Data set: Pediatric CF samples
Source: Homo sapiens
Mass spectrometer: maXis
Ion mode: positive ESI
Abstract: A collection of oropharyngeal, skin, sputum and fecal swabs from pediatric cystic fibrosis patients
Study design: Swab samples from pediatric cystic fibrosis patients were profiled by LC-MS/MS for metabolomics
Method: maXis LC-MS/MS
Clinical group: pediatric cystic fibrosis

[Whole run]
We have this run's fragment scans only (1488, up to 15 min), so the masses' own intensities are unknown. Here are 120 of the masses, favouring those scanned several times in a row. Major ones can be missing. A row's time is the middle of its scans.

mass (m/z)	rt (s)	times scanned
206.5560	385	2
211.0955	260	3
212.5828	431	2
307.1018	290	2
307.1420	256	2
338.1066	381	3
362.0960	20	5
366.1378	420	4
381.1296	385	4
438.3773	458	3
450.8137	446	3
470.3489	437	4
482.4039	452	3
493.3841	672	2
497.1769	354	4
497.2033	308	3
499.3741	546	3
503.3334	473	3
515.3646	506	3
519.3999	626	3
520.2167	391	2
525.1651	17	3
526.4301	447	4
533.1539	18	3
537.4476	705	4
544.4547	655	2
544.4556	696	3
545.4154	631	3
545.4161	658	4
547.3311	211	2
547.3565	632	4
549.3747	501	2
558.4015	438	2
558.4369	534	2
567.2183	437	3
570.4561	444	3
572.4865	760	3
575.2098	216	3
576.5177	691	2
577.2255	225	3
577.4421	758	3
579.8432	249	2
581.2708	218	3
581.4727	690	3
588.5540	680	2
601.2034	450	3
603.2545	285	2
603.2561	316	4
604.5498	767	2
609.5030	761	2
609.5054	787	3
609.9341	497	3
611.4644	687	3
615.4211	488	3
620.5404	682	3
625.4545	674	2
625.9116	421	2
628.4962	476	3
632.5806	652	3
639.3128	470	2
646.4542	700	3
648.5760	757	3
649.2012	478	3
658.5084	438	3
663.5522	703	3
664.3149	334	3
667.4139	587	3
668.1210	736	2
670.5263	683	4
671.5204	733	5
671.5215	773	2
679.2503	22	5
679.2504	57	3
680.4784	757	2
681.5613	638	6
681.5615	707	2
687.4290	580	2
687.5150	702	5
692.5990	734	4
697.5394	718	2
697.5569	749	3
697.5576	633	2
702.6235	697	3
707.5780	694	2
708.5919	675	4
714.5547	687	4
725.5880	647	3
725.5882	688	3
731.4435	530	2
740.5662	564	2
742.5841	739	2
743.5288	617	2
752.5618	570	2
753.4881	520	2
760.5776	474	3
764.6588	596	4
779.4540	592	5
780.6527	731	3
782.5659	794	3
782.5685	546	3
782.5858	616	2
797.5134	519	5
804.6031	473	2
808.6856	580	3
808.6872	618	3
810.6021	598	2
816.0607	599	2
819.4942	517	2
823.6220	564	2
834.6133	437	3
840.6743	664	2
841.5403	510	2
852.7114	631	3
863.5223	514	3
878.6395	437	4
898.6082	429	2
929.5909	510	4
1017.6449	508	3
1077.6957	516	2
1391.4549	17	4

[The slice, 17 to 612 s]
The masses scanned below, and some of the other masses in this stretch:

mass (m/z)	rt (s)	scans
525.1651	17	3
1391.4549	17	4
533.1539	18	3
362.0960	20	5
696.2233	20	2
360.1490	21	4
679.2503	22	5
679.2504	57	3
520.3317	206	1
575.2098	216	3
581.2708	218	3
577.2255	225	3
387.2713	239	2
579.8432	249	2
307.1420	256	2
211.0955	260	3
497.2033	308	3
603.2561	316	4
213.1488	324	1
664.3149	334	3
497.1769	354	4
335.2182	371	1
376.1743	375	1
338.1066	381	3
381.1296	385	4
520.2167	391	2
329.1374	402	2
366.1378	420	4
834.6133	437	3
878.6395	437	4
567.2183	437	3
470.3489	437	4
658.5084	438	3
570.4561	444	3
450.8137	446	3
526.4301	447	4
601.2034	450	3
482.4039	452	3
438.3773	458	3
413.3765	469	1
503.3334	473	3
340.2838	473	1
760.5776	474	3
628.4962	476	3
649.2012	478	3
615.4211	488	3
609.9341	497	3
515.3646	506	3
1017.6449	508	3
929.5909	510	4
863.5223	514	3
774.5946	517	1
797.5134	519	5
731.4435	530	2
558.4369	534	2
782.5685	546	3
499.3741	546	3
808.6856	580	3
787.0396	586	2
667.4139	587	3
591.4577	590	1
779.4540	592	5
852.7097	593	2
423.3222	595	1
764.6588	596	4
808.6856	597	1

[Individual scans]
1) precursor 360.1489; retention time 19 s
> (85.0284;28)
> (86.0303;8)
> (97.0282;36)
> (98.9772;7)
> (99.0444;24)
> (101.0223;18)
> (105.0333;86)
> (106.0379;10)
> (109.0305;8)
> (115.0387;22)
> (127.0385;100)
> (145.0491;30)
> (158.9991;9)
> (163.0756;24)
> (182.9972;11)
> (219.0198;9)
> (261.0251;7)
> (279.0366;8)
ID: C12H26NO11+; most likely C12H22O11 as [M+NH4]+. No structure assigned.
Assigned peaks: 85.0284 C4H5O2+; 97.0282 C5H5O2+; 99.0444 C5H7O2+; 101.0223 C4H5O3+; 105.0333 C7H5O+; 115.0387 C5H7O3+; 127.0385 C6H7O3+; 145.0491 C6H9O4+; 163.0756 C10H11O2+

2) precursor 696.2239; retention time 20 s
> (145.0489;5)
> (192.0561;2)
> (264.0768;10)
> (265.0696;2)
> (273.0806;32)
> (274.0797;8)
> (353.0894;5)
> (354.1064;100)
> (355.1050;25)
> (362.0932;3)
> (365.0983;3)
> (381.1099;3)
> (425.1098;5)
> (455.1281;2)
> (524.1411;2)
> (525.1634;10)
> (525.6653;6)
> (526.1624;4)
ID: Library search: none. Ranked ion formulas (unconfirmed): C33H39NNaO14+, score 0.18.

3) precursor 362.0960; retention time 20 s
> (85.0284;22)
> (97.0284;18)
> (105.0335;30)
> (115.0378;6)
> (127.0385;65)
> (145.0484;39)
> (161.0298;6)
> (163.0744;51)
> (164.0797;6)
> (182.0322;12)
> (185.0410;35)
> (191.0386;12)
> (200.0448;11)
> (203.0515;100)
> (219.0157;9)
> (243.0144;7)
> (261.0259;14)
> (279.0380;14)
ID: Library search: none. No formula scored well. Losses from the precursor: C6H10O5 to 200.0448, C6H12O6 to 182.0322. By mass alone: 115.0378 C5H7O3+, 97.0284 C5H5O2+, 85.0284 C4H5O2+.

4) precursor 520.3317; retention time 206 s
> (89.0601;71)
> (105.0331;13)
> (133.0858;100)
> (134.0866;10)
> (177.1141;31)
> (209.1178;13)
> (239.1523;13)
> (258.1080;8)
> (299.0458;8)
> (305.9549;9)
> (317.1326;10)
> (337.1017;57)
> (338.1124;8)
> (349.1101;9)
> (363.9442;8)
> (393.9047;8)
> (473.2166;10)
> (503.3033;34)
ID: Composition C22H50NO12+; not identified further.
Assigned peaks: 89.0601 C4H9O2+; 105.0331 C7H5O+; 133.0858 C6H13O3+; 177.1141 C11H15NO+•; 503.3033 C22H47O12+

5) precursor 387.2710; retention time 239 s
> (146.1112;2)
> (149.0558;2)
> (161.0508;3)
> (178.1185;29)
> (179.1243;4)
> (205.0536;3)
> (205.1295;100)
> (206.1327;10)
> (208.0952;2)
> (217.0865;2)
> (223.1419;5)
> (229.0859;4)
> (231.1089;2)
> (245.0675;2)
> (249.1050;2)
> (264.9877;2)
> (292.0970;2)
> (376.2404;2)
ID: Composition C20H36N4NaO2+; not identified further.
Assigned peaks: 205.1295 C10H18N2NaO+; 223.1419 C10H20N2NaO2+

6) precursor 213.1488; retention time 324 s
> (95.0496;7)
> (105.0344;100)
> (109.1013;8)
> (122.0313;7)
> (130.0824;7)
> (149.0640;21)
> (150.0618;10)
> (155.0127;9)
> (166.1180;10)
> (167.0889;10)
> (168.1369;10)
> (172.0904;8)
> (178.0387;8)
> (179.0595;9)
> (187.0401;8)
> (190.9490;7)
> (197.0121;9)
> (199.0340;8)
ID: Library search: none. No formula scored well. By mass alone: 109.1013 C8H13+, 95.0496 C6H7O+.

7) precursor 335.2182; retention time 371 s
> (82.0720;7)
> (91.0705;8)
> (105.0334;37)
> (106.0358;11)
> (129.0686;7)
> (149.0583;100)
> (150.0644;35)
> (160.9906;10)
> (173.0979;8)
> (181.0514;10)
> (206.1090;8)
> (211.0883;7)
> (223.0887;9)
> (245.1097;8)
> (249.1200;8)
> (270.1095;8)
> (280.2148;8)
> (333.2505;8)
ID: Composition C18H32NaO4+; not identified further. This ion alone may not settle the call.
Assigned peaks: 105.0334 C7H5O+; 129.0686 C10H9+; 149.0583 C9H9O2+

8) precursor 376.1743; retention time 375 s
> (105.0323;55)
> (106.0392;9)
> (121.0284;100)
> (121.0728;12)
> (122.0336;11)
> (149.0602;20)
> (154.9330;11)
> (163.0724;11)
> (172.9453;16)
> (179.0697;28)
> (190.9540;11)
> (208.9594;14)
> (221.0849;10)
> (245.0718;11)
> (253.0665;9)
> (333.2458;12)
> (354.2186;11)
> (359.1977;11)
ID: Composition C20H26NO6+; not identified further.
Assigned peaks: 105.0323 C7H5O+; 121.0284 C7H5O2+; 149.0602 C9H9O2+; 179.0697 C10H11O3+

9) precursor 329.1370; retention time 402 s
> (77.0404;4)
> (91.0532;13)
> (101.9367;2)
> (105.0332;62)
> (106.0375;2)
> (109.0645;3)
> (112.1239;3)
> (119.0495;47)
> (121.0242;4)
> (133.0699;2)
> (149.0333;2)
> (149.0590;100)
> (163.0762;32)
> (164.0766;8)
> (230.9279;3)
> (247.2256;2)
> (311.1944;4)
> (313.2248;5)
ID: C19H21O5+; most likely C19H20O5 as [M+H]+. No structure assigned.
Assigned peaks: 91.0532 C7H7+; 105.0332 C7H5O+; 119.0495 C8H7O+; 149.0590 C9H9O2+

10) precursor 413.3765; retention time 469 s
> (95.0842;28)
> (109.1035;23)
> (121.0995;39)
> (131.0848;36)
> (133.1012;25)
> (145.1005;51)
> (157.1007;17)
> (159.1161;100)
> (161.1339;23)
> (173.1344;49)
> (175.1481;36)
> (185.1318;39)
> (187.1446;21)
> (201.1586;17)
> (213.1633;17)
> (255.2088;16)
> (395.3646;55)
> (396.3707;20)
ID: Composition C29H49O+; not identified further.
Assigned peaks: 131.0848 C10H11+; 133.1012 C10H13+; 145.1005 C11H13+; 157.1007 C12H13+; 159.1161 C12H15+; 175.1481 C13H19+; 185.1318 C14H17+; 213.1633 C16H21+; 255.2088 C19H27+; 395.3646 C29H47+

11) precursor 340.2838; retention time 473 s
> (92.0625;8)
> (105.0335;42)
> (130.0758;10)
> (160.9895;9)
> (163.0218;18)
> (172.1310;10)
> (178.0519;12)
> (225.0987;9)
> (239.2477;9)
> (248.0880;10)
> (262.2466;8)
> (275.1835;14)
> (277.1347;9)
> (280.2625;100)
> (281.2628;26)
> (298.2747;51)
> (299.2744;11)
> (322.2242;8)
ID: Composition C20H38NO3+; not identified further.
Assigned peaks: 105.0335 C7H5O+; 280.2625 C18H34NO+; 298.2747 C18H36NO2+

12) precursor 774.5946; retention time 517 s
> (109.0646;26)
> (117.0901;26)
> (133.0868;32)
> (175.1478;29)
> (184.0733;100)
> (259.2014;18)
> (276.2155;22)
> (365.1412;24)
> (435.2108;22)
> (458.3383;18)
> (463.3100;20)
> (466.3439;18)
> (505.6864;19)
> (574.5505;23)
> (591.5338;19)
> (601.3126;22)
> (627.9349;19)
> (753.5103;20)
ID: Lipid: PC 35:1 (C43H84NO8P, [M+H]+).
Assigned peaks: 109.0646 C7H9O+; 117.0901 C6H13O2+; 175.1478 C13H19+; 184.0733 C5H15NO4P+; 276.2155 C14H30NO4+; 435.2108 C20H36O8P+; 458.3383 C25H49NO4P+; 591.5338 C38H71O4+

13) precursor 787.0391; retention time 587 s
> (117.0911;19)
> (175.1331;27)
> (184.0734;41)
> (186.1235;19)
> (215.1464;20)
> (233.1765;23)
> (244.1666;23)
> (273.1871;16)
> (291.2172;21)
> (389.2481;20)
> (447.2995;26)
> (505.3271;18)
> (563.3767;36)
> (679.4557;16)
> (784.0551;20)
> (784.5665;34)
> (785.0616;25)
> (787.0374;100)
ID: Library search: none. No formula scored well. By mass alone: 117.0911 C6H13O2+.

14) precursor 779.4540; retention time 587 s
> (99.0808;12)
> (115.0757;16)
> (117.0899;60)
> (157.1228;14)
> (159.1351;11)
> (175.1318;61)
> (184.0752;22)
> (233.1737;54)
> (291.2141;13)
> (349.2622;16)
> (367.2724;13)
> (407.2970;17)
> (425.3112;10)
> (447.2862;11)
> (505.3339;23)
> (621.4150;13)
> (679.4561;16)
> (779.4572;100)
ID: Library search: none. No formula scored well. By mass alone: 115.0757 C6H11O2+, 99.0808 C6H11O+.

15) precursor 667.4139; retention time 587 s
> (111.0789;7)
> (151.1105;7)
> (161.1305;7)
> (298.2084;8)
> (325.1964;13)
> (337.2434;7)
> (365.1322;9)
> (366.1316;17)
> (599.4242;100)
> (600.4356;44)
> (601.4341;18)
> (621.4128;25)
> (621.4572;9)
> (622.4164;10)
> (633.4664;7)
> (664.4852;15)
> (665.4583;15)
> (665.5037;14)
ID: Tentative composition C38H60NaO8+. A better scan would help confirm this.
Assigned peaks: 151.1105 C10H15O+; 325.1964 C16H30NaO5+; 366.1316 C18H22O8+•; 600.4356 C37H60O6+•; 621.4128 C37H58NaO6+

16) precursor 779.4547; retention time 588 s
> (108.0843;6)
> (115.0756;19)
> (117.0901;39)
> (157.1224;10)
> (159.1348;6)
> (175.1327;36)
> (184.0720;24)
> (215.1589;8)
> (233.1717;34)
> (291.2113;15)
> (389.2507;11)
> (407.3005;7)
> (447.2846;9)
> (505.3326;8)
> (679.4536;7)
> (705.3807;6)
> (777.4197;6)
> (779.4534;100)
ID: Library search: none. No formula scored well. By mass alone: 157.1224 C9H17O2+, 115.0756 C6H11O2+.

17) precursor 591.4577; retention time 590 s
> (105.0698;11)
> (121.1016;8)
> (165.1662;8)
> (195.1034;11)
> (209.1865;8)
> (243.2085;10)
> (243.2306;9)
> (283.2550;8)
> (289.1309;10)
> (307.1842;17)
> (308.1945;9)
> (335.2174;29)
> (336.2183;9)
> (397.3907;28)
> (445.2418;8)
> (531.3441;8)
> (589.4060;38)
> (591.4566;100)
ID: Tentative composition C34H64NaO6+.

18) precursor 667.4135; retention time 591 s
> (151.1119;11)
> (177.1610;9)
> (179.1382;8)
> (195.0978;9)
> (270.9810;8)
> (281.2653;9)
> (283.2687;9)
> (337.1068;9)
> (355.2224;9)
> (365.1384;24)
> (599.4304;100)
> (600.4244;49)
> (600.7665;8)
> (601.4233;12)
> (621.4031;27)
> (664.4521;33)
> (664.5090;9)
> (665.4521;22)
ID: Tentative composition C38H60NaO8+. A better scan would help confirm this.

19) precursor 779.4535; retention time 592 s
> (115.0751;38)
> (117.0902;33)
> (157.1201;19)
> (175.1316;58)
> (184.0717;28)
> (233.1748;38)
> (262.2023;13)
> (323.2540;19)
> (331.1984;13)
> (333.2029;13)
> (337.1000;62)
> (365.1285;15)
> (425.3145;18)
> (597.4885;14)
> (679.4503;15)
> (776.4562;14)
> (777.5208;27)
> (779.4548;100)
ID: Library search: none. No formula scored well. By mass alone: 115.0751 C6H11O2+.

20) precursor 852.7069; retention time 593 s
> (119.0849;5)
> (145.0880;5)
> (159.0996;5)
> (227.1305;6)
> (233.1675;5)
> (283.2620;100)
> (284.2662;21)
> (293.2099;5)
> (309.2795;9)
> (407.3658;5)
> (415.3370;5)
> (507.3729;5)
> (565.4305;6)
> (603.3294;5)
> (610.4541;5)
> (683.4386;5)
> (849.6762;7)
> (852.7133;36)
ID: Tentative composition C54H94NO6+.
Assigned peaks: 119.0849 C9H11+; 283.2620 C18H35O2+; 293.2099 C18H29O3+; 309.2795 C20H37O2+; 407.3658 C30H47+; 852.7133 C54H94NO6+ precursor

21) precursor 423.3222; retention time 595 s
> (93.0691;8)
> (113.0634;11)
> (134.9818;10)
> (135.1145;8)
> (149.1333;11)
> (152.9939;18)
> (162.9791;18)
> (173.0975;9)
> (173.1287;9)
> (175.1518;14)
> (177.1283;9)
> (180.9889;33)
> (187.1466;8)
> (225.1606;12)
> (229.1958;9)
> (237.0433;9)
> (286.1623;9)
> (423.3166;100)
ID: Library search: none. No formula scored well. By mass alone: 93.0691 C7H9+.

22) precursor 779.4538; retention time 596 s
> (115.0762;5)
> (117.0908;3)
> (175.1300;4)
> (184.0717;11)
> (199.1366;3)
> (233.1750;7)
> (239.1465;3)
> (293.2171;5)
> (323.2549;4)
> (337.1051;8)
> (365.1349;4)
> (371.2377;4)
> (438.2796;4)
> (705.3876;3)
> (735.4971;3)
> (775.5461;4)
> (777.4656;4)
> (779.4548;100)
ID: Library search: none. No formula scored well. By mass alone: 117.0908 C6H13O2+.

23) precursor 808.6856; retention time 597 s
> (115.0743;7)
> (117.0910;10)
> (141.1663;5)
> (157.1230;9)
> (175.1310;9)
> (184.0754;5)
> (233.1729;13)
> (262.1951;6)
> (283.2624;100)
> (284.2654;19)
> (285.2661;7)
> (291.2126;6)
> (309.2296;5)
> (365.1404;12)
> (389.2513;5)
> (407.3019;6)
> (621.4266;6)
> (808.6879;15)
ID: Tentatively CCCCCCCCCCCCCCCC(=O)OCCOCCOCCOCCOCCOCCOCCOCCOCCCCCCCCCCCCC or a related isomer (C45H90O10, [M+NH4]+). A better scan would help confirm this.
Assigned peaks: 115.0743 C6H11O2+; 117.0910 C6H13O2+; 184.0754 C12H10NO+; 233.1729 C12H25O4+; 283.2624 C18H35O2+; 389.2513 C20H37O7+; 808.6879 C45H94NO10+ precursor

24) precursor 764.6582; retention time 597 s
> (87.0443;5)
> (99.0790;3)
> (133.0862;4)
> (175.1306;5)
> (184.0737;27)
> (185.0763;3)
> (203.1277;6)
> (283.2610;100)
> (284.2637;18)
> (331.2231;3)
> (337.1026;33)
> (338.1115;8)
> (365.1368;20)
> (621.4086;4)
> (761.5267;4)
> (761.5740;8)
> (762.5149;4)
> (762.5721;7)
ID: Tentative composition C43H90NO9+. A better scan would help confirm this.
Candidates for C43H86O9 [M+NH4]+, with the chance of each: 0.34 CCCCCCCCCCCCCCCC(=O)OCCOCCOCCOCCOCCOCCOCCOCCCCCCCCCCCCC; 0.66 not listed
Assigned peaks: 87.0443 C4H7O2+; 203.1277 C10H19O4+; 283.2610 C18H35O2+

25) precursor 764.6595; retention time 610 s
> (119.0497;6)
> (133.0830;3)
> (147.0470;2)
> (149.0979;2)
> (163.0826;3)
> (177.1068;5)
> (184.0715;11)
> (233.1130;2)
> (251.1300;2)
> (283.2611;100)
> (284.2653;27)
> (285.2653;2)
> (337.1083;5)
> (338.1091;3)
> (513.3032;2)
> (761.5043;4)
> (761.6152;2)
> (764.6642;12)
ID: Tentatively CCCCCCCCCCCCCCCC(=O)OCCOCCOCCOCCOCCOCCOCCOCCCCCCCCCCCCC or a related isomer (C43H86O9, [M+NH4]+).
Assigned peaks: 119.0497 C8H7O+; 283.2611 C18H35O2+; 764.6642 C43H90NO9+ precursor

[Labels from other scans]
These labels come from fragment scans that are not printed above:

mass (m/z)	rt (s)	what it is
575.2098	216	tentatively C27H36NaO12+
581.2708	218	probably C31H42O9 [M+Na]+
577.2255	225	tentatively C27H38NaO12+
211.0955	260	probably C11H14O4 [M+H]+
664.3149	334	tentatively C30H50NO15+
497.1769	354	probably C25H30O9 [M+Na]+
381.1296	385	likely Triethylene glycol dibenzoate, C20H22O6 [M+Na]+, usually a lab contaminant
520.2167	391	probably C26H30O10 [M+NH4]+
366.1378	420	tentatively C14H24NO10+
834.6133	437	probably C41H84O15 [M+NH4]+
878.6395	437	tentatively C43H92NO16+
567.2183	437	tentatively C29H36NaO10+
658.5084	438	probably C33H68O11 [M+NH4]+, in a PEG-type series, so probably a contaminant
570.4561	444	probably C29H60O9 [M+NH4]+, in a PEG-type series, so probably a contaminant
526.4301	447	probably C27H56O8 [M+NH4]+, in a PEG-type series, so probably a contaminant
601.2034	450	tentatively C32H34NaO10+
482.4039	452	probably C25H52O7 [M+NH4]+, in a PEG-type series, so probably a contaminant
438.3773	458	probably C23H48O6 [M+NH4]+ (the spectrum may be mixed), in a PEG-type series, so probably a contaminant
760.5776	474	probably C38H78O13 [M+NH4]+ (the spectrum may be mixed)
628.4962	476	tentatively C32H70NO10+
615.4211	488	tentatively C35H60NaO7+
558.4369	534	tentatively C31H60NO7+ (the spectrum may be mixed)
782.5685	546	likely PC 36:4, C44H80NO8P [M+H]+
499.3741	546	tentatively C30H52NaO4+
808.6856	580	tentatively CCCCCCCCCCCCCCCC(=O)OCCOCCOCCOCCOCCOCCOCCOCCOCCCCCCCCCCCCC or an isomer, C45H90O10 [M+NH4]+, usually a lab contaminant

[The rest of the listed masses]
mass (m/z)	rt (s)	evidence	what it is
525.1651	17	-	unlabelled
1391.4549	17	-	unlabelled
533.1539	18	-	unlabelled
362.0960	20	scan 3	unlabelled
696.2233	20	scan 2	unlabelled
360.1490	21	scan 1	probably C12H22O11 [M+NH4]+
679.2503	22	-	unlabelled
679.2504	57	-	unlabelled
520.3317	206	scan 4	C22H50NO12+
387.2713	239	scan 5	C20H36N4NaO2+
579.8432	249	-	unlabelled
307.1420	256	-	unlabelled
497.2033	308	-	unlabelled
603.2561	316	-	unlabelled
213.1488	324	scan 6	unlabelled
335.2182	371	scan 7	probably C18H32NaO4+
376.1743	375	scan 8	C20H26NO6+
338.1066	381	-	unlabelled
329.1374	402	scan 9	probably C19H20O5 [M+H]+
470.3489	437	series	likely an ethoxylated polymer, in a series with steps of C2H4O
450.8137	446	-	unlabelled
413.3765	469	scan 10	C29H49O+
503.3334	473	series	likely an ethoxylated polymer, in a series with steps of C2H4O
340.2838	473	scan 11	C20H38NO3+
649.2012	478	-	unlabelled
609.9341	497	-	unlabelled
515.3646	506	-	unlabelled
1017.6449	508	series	likely an ethoxylated polymer, in a series with steps of C2H4O
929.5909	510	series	likely an ethoxylated polymer, in a series with steps of C2H4O
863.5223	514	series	likely an ethoxylated polymer, in a series with steps of C2H4O
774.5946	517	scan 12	PC 35:1, C43H84NO8P [M+H]+
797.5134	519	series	likely an ethoxylated polymer, in a series with steps of C2H4O
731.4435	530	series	likely an ethoxylated polymer, in a series with steps of C2H4O
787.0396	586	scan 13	unlabelled
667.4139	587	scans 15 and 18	tentatively C38H60NaO8+
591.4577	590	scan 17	tentatively C34H64NaO6+
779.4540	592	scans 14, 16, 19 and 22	unlabelled
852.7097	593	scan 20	tentatively C54H94NO6+, in a PEG-type series, so probably a contaminant
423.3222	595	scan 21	unlabelled
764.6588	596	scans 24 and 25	tentatively CCCCCCCCCCCCCCCC(=O)OCCOCCOCCOCCOCCOCCOCCOCCCCCCCCCCCCC or an isomer, C43H86O9 [M+NH4]+, usually a lab contaminant
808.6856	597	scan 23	tentatively CCCCCCCCCCCCCCCC(=O)OCCOCCOCCOCCOCCOCCOCCOCCOCCCCCCCCCCCCC or an isomer, C45H90O10 [M+NH4]+, usually a lab contaminant